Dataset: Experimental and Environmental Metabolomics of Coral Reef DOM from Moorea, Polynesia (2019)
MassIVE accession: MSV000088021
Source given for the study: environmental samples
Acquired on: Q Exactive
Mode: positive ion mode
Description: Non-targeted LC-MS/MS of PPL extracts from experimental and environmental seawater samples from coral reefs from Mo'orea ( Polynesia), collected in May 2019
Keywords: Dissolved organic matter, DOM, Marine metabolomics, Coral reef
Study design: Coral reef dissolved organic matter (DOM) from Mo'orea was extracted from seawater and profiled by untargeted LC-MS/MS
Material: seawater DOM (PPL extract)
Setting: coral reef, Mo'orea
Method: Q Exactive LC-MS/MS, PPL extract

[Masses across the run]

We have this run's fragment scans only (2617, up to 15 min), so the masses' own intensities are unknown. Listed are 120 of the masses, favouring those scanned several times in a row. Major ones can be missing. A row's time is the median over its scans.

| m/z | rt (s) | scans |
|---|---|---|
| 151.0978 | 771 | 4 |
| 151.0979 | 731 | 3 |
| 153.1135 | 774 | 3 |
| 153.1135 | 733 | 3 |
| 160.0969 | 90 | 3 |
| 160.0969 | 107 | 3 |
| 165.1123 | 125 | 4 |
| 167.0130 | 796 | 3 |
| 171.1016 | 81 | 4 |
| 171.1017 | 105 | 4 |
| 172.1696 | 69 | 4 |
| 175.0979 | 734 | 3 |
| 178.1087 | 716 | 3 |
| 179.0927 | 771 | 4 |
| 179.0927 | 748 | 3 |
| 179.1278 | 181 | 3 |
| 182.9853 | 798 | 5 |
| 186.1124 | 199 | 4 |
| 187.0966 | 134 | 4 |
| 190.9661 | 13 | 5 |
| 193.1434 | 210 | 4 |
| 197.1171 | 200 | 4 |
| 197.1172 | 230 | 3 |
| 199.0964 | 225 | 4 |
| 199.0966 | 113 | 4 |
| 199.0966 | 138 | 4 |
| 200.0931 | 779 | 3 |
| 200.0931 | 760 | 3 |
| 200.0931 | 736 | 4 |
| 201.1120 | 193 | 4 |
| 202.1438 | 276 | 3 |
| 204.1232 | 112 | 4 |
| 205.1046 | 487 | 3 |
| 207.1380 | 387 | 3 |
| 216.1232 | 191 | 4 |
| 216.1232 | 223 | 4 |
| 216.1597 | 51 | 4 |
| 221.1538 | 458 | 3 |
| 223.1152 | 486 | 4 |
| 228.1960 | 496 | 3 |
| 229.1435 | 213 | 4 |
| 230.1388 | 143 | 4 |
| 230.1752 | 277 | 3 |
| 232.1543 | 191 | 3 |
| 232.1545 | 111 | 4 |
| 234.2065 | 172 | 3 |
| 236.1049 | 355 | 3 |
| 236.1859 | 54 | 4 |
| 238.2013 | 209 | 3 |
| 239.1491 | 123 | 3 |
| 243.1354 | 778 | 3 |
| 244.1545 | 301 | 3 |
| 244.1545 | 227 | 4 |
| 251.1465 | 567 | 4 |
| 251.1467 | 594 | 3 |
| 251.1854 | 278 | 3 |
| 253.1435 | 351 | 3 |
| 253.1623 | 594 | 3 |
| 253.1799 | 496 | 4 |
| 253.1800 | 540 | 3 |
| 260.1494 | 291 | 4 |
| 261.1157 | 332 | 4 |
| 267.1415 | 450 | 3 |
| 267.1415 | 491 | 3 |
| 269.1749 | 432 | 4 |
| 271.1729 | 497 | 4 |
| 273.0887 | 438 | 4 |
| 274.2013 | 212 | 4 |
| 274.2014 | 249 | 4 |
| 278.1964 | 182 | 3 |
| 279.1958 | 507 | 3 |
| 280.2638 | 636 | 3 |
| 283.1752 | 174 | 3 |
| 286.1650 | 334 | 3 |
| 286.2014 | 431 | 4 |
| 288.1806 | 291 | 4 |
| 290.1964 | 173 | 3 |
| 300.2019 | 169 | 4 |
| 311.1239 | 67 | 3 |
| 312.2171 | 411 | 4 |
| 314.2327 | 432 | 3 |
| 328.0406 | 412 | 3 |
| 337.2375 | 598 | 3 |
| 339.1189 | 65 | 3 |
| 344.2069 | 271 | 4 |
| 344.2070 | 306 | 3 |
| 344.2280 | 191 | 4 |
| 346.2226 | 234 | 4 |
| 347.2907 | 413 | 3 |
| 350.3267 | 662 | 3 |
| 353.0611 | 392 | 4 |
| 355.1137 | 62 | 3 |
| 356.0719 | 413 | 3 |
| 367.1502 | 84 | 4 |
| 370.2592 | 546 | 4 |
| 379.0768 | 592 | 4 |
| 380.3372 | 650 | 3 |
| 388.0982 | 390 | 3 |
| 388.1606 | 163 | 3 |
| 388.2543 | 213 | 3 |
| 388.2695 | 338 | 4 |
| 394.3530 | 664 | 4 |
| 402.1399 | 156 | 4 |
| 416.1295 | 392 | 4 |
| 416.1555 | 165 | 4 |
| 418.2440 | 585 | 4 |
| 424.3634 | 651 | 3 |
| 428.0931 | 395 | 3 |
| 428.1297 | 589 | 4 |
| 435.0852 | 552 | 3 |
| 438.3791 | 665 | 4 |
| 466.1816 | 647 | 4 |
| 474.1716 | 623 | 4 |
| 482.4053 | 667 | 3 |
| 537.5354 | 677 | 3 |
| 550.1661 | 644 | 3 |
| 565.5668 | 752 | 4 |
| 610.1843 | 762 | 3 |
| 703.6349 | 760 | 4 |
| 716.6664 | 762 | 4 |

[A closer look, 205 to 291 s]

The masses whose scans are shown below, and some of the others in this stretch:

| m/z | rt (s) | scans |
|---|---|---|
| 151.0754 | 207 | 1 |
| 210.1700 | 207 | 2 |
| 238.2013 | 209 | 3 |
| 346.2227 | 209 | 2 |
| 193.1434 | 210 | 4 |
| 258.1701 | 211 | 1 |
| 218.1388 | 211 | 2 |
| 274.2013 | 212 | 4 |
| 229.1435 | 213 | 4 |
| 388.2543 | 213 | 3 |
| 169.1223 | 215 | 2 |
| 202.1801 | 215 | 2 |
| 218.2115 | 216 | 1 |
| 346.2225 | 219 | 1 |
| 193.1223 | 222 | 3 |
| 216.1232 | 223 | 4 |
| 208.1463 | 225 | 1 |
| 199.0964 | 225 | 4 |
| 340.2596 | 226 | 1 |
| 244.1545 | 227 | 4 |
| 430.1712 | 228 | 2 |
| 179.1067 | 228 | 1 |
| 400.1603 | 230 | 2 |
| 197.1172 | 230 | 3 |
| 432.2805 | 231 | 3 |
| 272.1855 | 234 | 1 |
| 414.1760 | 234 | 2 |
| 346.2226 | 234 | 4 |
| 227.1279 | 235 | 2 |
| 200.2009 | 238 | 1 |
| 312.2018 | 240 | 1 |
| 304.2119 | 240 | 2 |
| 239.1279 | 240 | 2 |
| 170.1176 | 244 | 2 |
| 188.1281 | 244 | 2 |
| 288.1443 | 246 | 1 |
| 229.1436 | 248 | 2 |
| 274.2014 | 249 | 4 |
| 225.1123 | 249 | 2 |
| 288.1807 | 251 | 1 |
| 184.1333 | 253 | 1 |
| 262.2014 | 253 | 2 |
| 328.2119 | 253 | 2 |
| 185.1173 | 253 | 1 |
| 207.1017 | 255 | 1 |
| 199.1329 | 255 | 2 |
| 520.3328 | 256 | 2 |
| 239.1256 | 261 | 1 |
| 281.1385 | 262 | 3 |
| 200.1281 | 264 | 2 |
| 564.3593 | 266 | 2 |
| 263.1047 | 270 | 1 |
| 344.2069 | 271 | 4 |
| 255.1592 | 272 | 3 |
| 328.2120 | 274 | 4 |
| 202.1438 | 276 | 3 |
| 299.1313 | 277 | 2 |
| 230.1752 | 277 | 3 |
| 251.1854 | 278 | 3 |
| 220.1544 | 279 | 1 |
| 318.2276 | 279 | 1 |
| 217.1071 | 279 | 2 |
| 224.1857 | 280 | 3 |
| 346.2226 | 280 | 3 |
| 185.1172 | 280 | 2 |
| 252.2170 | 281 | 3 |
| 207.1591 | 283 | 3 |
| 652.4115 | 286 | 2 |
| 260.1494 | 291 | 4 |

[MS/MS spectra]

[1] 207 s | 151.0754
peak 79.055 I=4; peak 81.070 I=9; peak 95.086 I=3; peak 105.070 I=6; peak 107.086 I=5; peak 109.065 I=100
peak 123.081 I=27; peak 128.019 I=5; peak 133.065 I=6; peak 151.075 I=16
The ion is C9H11O2+. Confidence 1.00.
Annotated peaks:
  79.055 C6H7+ (C3H4O2 lost)
  81.070 C6H9+ (C3H2O2 lost)
  105.070 C8H9+ (CH2O2 lost)
  107.086 C8H11+ (CO2 lost)
  109.065 C7H9O+ (C2H2O lost)
  133.065 C9H9O+ (H2O lost)
  151.075 C9H11O2+ precursor

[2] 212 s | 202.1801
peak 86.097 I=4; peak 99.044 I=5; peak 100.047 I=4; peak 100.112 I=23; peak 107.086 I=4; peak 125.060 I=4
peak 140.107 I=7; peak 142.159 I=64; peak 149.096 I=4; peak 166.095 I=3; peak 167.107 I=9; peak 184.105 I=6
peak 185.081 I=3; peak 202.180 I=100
C11H24NO2+; most likely C11H23NO2 as [M+H]+. No structure assigned. Confidence 0.97.
Annotated peaks:
  86.097 C5H12N+
  99.044 C5H7O2+
  100.112 C6H14N+
  107.086 C8H11+
  140.107 C8H14NO+
  142.159 C9H20N+ (C2H4O2 lost)
  202.180 C11H24NO2+ precursor

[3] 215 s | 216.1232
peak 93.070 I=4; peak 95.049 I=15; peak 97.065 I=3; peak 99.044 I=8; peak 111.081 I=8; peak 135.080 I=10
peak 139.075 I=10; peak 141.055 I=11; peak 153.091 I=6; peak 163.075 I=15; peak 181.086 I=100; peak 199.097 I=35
The ion is C10H18NO4+. Confidence 1.00.
Annotated peaks:
  93.070 C7H9+
  95.049 C6H7O+
  99.044 C5H7O2+
  111.081 C7H11O+
  135.080 C9H11O+
  139.075 C8H11O2+ (C2H7NO2 lost)
  141.055 C7H9O3+ (C3H9NO lost)
  153.091 C9H13O2+ (CH5NO2 lost)
  163.075 C10H11O2+ (2 H2O + NH3 lost)
  181.086 C10H13O3+ (H2O + NH3 lost)
  199.097 C10H15O4+ (NH3 lost)

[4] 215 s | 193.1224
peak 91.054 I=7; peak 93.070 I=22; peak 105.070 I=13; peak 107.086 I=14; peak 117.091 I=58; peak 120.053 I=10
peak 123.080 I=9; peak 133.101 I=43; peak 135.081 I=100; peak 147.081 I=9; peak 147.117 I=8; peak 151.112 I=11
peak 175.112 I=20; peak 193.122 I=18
The ion is C12H17O2+. Confidence 1.00.
Annotated peaks:
  91.054 C7H7+
  93.070 C7H9+
  105.070 C8H9+ (C4H8O2 lost)
  107.086 C8H11+ (C4H6O2 lost)
  117.091 C6H13O2+ (C6H4 lost)
  135.081 C9H11O+ (C3H6O lost)
  147.081 C10H11O+ (C2H6O lost)
  147.117 C11H15+ (CH2O2 lost)
  151.112 C10H15O+ (C2H2O lost)
  175.112 C12H15O+ (H2O lost)
  193.122 C12H17O2+ precursor

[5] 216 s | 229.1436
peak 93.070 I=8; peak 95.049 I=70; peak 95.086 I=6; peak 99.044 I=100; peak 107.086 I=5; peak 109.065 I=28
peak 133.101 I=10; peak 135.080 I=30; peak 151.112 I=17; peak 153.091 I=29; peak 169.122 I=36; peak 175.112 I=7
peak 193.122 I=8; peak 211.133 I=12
C12H21O4+; most likely C12H20O4 as [M+H]+. No structure assigned. Confidence 0.97.
Annotated peaks:
  93.070 C7H9+
  95.049 C6H7O+
  95.086 C7H11+
  99.044 C5H7O2+
  107.086 C8H11+
  109.065 C7H9O+
  135.080 C9H11O+
  151.112 C10H15O+ (C2H6O3 lost)
  153.091 C9H13O2+ (C3H8O2 lost)
  169.122 C10H17O2+ (C2H4O2 lost)
  175.112 C12H15O+ (3 H2O lost)
  193.122 C12H17O2+ (2 H2O lost)
  211.133 C12H19O3+ (H2O lost)

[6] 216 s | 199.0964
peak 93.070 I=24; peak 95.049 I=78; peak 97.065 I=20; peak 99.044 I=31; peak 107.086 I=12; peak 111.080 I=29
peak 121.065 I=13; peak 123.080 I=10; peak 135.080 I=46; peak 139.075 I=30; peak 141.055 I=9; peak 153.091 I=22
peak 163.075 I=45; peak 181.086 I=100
The ion is C10H15O4+. Confidence 1.00.
Annotated peaks:
  93.070 C7H9+
  95.049 C6H7O+
  97.065 C6H9O+
  99.044 C5H7O2+
  107.086 C8H11+ (C2H4O4 lost)
  111.080 C7H11O+ (C3H4O3 lost)
  121.065 C8H9O+ (C2H6O3 lost)
  135.080 C9H11O+ (CH2O2 + H2O lost)
  139.075 C8H11O2+ (C2H4O2 lost)
  141.055 C7H9O3+ (C3H6O lost)
  153.091 C9H13O2+ (CH2O2 lost)
  163.075 C10H11O2+ (2 H2O lost)
  181.086 C10H13O3+ (H2O lost)

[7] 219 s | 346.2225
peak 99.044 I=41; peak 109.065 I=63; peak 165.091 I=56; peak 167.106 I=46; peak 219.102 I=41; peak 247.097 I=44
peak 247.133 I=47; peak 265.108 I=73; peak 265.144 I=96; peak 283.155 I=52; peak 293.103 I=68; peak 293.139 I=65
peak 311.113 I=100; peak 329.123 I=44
C17H32NO6+; most likely C17H28O6 as [M+NH4]+. No structure assigned. Confidence 0.74.
Annotated peaks:
  99.044 C5H7O2+
  109.065 C7H9O+
  165.091 C10H13O2+
  167.106 C10H15O2+
  247.133 C15H19O3+
  265.144 C15H21O4+
  283.155 C15H23O5+

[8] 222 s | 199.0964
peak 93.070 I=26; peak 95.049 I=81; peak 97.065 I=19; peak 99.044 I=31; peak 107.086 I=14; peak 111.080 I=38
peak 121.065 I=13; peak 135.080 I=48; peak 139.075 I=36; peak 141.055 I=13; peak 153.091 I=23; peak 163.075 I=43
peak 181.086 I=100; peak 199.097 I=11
Level 3: related to the [M+H]+ ion of 7,8-dihydroxy-3,5,7-trimethyl-8,8a-dihydro-1H-isochromen-6(7H)-one, CC1=CC2=C(C)C(=O)C(C)(O)C(O)C2CO1, with -C2H2 (-26.0157 Da). Formula C10H14O4, [M+H]+. The link is tentative.
Annotated peaks:
  93.070 C7H9+
  95.049 C6H7O+
  97.065 C6H9O+
  107.086 C8H11+ (C2H4O4 lost)
  111.080 C7H11O+ (C3H4O3 lost)
  121.065 C8H9O+ (C2H6O3 lost)
  135.080 C9H11O+ (CH2O2 + H2O lost)
  139.075 C8H11O2+ (C2H4O2 lost)
  153.091 C9H13O2+ (CH2O2 lost)
  163.075 C10H11O2+ (2 H2O lost)
  181.086 C10H13O3+ (H2O lost)
  199.097 C10H15O4+ precursor

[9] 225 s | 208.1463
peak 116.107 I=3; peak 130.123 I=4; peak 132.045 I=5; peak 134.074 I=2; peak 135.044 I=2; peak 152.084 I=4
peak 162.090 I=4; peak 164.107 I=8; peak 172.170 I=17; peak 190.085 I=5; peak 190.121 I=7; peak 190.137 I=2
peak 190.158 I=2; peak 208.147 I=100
Best ion formula, uncertain: C10H23ClNO+. Confidence 0.72.
Annotated peaks:
  116.107 C6H14NO+ (C4H9Cl lost)
  130.123 C7H16NO+ (C3H7Cl lost)
  134.074 C6H13ClN+ (C4H10O lost)
  152.084 C6H15ClNO+ (C4H8 lost)
  172.170 C10H22NO+ (HCl lost)
  190.137 C10H21ClN+ (H2O lost)
  208.147 C10H23ClNO+ precursor

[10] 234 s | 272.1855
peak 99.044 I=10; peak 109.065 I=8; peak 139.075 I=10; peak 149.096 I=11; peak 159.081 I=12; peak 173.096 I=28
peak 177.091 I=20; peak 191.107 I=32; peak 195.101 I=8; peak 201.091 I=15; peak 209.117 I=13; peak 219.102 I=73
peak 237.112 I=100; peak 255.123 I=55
Best ion formula, uncertain: C14H26NO4+. The call may need more than this one scan. Some main peaks are unassigned, so the spectrum may be mixed.

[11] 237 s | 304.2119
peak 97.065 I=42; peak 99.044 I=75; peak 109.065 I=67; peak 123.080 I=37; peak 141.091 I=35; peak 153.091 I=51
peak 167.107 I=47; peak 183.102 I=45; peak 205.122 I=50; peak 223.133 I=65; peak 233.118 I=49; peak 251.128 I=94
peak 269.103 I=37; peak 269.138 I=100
Best ion formula, uncertain: C15H30NO5+. A better scan would help confirm this. Confidence 0.89.
Annotated peaks:
  97.065 C6H9O+
  99.044 C5H7O2+
  109.065 C7H9O+
  141.091 C8H13O2+
  153.091 C9H13O2+
  167.107 C10H15O2+
  205.122 C13H17O2+
  223.133 C13H19O3+

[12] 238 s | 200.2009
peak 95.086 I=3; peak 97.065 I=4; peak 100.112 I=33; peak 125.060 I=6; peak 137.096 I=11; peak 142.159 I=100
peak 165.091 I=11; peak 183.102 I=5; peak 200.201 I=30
C12H26NO+; most likely C12H25NO as [M+H]+. No structure assigned. Confidence 0.97.
Candidates for C12H25NO [M+H]+, with the chance of each:
  4-(dibutylamino)butan-2-one, CCCCN(CCCC)CCC(C)=O (11%)
  other (89%)
Annotated peaks:
  100.112 C6H14N+
  142.159 C9H20N+ (C3H6O lost)
  200.201 C12H26NO+ precursor

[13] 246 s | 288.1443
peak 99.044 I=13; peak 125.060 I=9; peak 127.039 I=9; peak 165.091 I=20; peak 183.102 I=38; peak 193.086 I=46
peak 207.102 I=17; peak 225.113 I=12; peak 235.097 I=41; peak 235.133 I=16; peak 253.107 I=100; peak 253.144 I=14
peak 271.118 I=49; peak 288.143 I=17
C13H22NO6+; most likely C13H18O6 as [M+NH4]+. No structure assigned. Confidence 1.00.
Annotated peaks:
  99.044 C5H7O2+
  125.060 C7H9O2+
  127.039 C6H7O3+
  165.091 C10H13O2+
  183.102 C10H15O3+
  193.086 C11H13O3+
  207.102 C12H15O3+
  225.113 C12H17O4+ (CH5NO2 lost)
  235.097 C13H15O4+ (2 H2O + NH3 lost)
  253.107 C13H17O5+ (H2O + NH3 lost)
  271.118 C13H19O6+ (NH3 lost)
  288.143 C13H22NO6+ precursor

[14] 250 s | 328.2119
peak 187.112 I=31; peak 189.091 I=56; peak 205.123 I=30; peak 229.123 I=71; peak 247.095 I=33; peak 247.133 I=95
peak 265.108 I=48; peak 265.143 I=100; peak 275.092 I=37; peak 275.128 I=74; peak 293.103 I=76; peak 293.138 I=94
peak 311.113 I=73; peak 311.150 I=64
The ion is C17H30NO5+.

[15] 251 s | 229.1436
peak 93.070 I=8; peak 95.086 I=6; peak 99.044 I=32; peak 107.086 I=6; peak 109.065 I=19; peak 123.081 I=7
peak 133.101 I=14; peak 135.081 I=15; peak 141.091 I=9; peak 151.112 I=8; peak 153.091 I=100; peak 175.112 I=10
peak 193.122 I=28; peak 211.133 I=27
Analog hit: Alyxialactone | CC1C(O)CC2C(CO)C(=O)OCC12 | [M+H]+ | delta +28.0313 | +C2H4. Likely C12H20O4, observed as [M+H]+. Treat the relationship as a lead only.
Annotated peaks:
  93.070 C7H9+
  95.086 C7H11+
  107.086 C8H11+
  109.065 C7H9O+
  135.081 C9H11O+
  151.112 C10H15O+ (C2H6O3 lost)
  153.091 C9H13O2+ (C3H8O2 lost)
  175.112 C12H15O+ (3 H2O lost)
  193.122 C12H17O2+ (2 H2O lost)
  211.133 C12H19O3+ (H2O lost)

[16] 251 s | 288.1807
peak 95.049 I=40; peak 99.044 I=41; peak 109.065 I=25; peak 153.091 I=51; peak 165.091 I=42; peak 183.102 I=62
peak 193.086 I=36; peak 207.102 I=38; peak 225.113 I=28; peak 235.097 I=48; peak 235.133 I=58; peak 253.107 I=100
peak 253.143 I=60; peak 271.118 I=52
C14H26NO5+; most likely C14H22O5 as [M+NH4]+. No structure assigned. Confidence 0.97.
Annotated peaks:
  95.049 C6H7O+
  99.044 C5H7O2+
  109.065 C7H9O+
  153.091 C9H13O2+
  183.102 C10H15O3+
  193.086 C11H13O3+
  207.102 C12H15O3+
  225.113 C12H17O4+
  235.133 C14H19O3+ (2 H2O + NH3 lost)
  253.143 C14H21O4+ (H2O + NH3 lost)

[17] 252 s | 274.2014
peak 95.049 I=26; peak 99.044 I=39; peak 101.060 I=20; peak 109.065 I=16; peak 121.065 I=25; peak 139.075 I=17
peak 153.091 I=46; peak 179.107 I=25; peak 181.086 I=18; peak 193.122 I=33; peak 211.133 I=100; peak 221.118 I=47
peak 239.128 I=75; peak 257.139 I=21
The ion is C14H28NO4+. Confidence 0.97.
Annotated peaks:
  95.049 C6H7O+
  99.044 C5H7O2+
  101.060 C5H9O2+
  109.065 C7H9O+
  121.065 C8H9O+
  139.075 C8H11O2+
  179.107 C11H15O2+
  193.122 C12H17O2+
  211.133 C12H19O3+

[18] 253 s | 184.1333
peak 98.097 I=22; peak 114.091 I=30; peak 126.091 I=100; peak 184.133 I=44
C10H18NO2+; most likely C10H17NO2 as [M+H]+. No structure assigned. Confidence 0.80.
Candidates for C10H17NO2 [M+H]+, with the chance of each:
  1-(3-oxobutyl)azepan-2-one, CC(=O)CCN1CCCCCC1=O (32%)
  other (68%)
Annotated peaks:
  98.097 C6H12N+ (C4H6O2 lost)
  114.091 C6H12NO+ (C4H6O lost)
  126.091 C7H12NO+ (C3H6O lost)
  184.133 C10H18NO2+ precursor

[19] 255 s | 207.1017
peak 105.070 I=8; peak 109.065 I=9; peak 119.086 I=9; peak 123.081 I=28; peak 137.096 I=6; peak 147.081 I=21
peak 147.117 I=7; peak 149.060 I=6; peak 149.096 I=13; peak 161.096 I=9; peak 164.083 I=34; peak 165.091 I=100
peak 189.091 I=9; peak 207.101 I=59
The ion is C12H15O3+. Confidence 1.00.
Annotated peaks:
  105.070 C8H9+
  109.065 C7H9O+ (C5H6O2 lost)
  119.086 C9H11+ (C3H4O3 lost)
  137.096 C9H13O+ (C3H2O2 lost)
  147.081 C10H11O+ (C2H4O2 lost)
  149.060 C9H9O2+ (C3H6O lost)
  161.096 C11H13O+ (CH2O2 lost)
  164.083 C10H12O2+•
  165.091 C10H13O2+ (C2H2O lost)
  189.091 C12H13O2+ (H2O lost)
  207.101 C12H15O3+ precursor

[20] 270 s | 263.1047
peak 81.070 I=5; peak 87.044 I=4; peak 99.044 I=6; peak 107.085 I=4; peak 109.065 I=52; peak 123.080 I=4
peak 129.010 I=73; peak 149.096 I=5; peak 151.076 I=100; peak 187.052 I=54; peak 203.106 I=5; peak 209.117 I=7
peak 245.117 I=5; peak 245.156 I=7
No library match. No confident formula. Low-mass fragments fit 151.076 C9H11O2+, 109.065 C7H9O+, 99.044 C5H7O2+, 81.070 C6H9+.

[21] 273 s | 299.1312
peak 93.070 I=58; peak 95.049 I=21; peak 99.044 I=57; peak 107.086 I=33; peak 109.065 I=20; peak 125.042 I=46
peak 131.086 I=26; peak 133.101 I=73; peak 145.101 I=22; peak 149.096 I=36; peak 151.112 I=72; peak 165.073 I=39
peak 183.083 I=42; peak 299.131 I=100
The ion is C15H23O4S+. Confidence 0.97.
Annotated peaks:
  93.070 C7H9+
  95.049 C6H7O+
  99.044 C5H7O2+
  107.086 C8H11+
  109.065 C7H9O+
  125.042 C7H9S+
  131.086 C10H11+
  145.101 C11H13+
  151.112 C10H15O+
  165.073 C10H13S+
  183.083 C10H15OS+
  299.131 C15H23O4S+ precursor

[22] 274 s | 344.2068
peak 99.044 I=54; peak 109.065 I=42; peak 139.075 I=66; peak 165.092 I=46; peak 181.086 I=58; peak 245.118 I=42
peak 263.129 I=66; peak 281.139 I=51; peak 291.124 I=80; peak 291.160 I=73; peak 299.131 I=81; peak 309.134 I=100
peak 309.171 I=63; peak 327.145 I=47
C17H30NO6+; most likely C17H26O6 as [M+NH4]+. No structure assigned. Confidence 0.86.
Annotated peaks:
  99.044 C5H7O2+
  109.065 C7H9O+
  139.075 C8H11O2+
  165.092 C10H13O2+
  181.086 C10H13O3+
  245.118 C15H17O3+
  263.129 C15H19O4+
  281.139 C15H21O5+
  291.160 C17H23O4+ (2 H2O + NH3 lost)
  309.171 C17H25O5+ (H2O + NH3 lost)

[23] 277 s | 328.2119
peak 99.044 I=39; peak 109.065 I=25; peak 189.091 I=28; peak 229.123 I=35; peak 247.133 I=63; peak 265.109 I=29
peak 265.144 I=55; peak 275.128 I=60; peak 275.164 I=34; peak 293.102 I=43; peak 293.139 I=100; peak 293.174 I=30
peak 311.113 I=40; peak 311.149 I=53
Best ion formula, uncertain: C17H30NO5+. Confidence 0.67.
Annotated peaks:
  99.044 C5H7O2+
  109.065 C7H9O+
  229.123 C15H17O2+
  247.133 C15H19O3+
  265.144 C15H21O4+
  275.164 C17H23O3+ (2 H2O + NH3 lost)
  293.174 C17H25O4+ (H2O + NH3 lost)

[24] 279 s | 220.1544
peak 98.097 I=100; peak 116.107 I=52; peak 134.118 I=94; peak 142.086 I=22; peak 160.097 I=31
The ion is C10H22NO4+. Confidence 1.00. Class: Carboxylic acids and derivatives.
Annotated peaks:
  98.097 C6H12N+
  116.107 C6H14NO+
  134.118 C6H16NO2+ (C4H6O2 lost)
  142.086 C7H12NO2+
  160.097 C7H14NO3+ (C3H8O lost)

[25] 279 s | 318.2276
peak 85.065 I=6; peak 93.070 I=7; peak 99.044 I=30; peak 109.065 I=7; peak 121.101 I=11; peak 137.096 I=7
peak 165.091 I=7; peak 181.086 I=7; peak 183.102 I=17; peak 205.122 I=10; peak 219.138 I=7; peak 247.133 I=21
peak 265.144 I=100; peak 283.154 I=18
Best ion formula, uncertain: C16H32NO5+. The call may need more than this one scan. Some main peaks are unassigned, so the spectrum may be mixed.

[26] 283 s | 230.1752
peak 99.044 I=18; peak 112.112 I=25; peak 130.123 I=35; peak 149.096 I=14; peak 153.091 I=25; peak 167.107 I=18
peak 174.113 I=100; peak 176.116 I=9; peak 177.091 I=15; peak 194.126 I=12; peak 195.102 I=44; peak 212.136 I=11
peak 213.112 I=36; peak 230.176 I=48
[M+H]+ of C12H23NO3; a weak lead is Icaridin, CCC(C)OC(=O)N1CCCCC1CCO or something close to it. Confidence 0.55.
Annotated peaks:
  99.044 C5H7O2+
  112.112 C7H14N+
  130.123 C7H16NO+
  153.091 C9H13O2+
  167.107 C10H15O2+
  174.113 C8H16NO3+ (C4H8 lost)
  230.176 C12H24NO3+ precursor

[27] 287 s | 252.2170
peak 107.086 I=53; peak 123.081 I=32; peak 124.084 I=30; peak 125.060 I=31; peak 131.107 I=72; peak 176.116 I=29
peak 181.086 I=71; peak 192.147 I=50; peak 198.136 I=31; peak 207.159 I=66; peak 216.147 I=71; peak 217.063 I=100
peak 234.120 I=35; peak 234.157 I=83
C12H30NO4+; most likely C12H26O4 as [M+NH4]+. No structure assigned. Some main peaks are unassigned, so the spectrum may be mixed.

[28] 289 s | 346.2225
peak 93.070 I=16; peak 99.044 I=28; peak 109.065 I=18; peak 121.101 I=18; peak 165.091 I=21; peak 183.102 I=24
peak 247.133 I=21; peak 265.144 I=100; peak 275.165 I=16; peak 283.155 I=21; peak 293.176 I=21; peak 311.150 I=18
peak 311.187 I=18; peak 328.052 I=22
C17H32NO6+; most likely C17H28O6 as [M+NH4]+. No structure assigned. Confidence 0.97.
Annotated peaks:
  93.070 C7H9+
  99.044 C5H7O2+
  109.065 C7H9O+
  165.091 C10H13O2+
  183.102 C10H15O3+
  247.133 C15H19O3+
  265.144 C15H21O4+
  275.165 C17H23O3+
  293.176 C17H25O4+ (2 H2O + NH3 lost)

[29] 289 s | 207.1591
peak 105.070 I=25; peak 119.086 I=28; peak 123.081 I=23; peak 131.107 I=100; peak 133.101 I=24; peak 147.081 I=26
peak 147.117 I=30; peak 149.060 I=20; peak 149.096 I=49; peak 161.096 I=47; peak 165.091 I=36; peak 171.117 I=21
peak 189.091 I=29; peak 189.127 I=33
C10H23O4+; most likely C10H22O4 as [M+H]+. No structure assigned.

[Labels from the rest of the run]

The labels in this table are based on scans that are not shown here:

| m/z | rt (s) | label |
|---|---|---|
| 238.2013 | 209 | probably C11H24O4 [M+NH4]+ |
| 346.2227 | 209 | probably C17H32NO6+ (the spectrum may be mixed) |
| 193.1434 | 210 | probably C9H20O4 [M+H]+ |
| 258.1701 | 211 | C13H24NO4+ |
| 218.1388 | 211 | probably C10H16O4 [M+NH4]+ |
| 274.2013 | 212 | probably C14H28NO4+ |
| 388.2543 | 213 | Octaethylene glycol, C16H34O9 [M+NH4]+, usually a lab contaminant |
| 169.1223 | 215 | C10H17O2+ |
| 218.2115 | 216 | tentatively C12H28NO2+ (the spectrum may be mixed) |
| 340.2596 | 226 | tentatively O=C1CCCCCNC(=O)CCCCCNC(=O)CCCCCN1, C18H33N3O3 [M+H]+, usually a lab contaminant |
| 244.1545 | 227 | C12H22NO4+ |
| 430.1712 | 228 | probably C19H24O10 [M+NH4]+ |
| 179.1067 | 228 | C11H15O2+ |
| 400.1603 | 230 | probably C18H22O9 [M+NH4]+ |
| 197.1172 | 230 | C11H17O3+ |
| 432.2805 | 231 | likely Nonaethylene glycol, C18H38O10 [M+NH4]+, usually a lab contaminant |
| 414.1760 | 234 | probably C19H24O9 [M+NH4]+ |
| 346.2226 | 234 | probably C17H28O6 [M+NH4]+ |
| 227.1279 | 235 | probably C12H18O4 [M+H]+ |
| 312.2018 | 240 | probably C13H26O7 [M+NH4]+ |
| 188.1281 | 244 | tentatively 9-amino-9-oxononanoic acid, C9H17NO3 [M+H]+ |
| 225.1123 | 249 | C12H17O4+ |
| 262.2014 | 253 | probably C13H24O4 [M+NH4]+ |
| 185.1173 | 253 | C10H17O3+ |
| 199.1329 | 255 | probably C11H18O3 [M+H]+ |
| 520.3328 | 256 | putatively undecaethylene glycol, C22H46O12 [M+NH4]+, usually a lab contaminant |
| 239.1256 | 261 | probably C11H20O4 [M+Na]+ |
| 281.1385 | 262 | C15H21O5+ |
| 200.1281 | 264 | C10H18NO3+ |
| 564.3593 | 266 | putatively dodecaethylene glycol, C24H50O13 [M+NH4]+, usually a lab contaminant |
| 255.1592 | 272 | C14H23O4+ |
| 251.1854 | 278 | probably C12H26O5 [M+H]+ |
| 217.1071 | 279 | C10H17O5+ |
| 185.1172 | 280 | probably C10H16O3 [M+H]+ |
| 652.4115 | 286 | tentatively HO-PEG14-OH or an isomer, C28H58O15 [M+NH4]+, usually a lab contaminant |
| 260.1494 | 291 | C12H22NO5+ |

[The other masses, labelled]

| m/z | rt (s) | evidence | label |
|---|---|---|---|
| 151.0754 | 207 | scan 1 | C9H11O2+ |
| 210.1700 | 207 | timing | probably [M+NH4]+ of the molecule that gives 193.1434 (C9H20O4) |
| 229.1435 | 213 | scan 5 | probably C12H20O4 [M+H]+ |
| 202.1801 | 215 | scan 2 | probably C11H23NO2 [M+H]+ |
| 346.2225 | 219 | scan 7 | probably C17H28O6 [M+NH4]+ |
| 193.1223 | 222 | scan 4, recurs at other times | C12H17O2+ (perhaps background, or a peak's tail) |
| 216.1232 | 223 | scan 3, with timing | probably [M+NH4]+ of the molecule that gives 199.0964 (C10H14O4) |
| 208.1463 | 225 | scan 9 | tentatively C10H23ClNO+ |
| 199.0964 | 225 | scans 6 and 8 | probably C10H14O4 [M+H]+ |
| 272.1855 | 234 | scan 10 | tentatively C14H26NO4+ (the spectrum may be mixed) |
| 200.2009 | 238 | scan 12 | probably C12H25NO [M+H]+ |
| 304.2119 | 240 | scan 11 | tentatively C15H30NO5+ |
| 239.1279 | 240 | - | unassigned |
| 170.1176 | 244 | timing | probably [M+H-H2O]+ of the molecule that gives 188.1281 (tentatively 9-amino-9-oxononanoic acid) |
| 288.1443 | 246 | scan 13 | probably C13H18O6 [M+NH4]+ |
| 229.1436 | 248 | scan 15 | probably C12H20O4 [M+H]+ |
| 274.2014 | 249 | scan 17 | C14H28NO4+ |
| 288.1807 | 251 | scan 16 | probably C14H22O5 [M+NH4]+ |
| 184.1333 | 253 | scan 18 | probably C10H17NO2 [M+H]+ |
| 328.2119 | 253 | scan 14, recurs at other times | probably C17H30NO5+ (perhaps background, or a peak's tail) |
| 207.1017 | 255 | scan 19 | C12H15O3+ |
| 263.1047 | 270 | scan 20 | unassigned |
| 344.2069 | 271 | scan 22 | probably C17H26O6 [M+NH4]+ |
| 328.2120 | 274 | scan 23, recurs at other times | tentatively C17H30NO5+ (perhaps background, or a peak's tail) |
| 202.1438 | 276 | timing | probably [M+NH4]+ of the molecule that gives 185.1172 (C10H16O3) |
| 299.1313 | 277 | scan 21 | C15H23O4S+ |
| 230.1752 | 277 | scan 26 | tentatively Icaridin or an isomer, C12H23NO3 [M+H]+ |
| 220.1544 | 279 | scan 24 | C10H22NO4+ |
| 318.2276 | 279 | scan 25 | tentatively C16H32NO5+ (the spectrum may be mixed) |
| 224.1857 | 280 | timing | probably [M+NH4]+ of the molecule that gives 207.1591 (C10H22O4) |
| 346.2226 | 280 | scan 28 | probably C17H28O6 [M+NH4]+ |
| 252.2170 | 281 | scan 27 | probably C12H26O4 [M+NH4]+ (the spectrum may be mixed) |
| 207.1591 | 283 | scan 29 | probably C10H22O4 [M+H]+ |

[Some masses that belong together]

- At 210 s, 2 masses probably come from one molecule, C9H20O4: 193.1434 [M+H]+ and 210.1700 [M+NH4]+.
- At 225 s, 2 masses probably come from one molecule, C10H14O4: 199.0964 [M+H]+ and 216.1232 [M+NH4]+.
- At 244 s, 2 masses probably come from one molecule, tentatively 9-amino-9-oxononanoic acid (C9H17NO3): 188.1281 [M+H]+ and 170.1176 [M+H-H2O]+.
- At 280 s, 2 masses probably come from one molecule, C10H16O3: 185.1172 [M+H]+ and 202.1438 [M+NH4]+.
- At 283 s, 2 masses probably come from one molecule, C10H22O4: 207.1591 [M+H]+ and 224.1857 [M+NH4]+.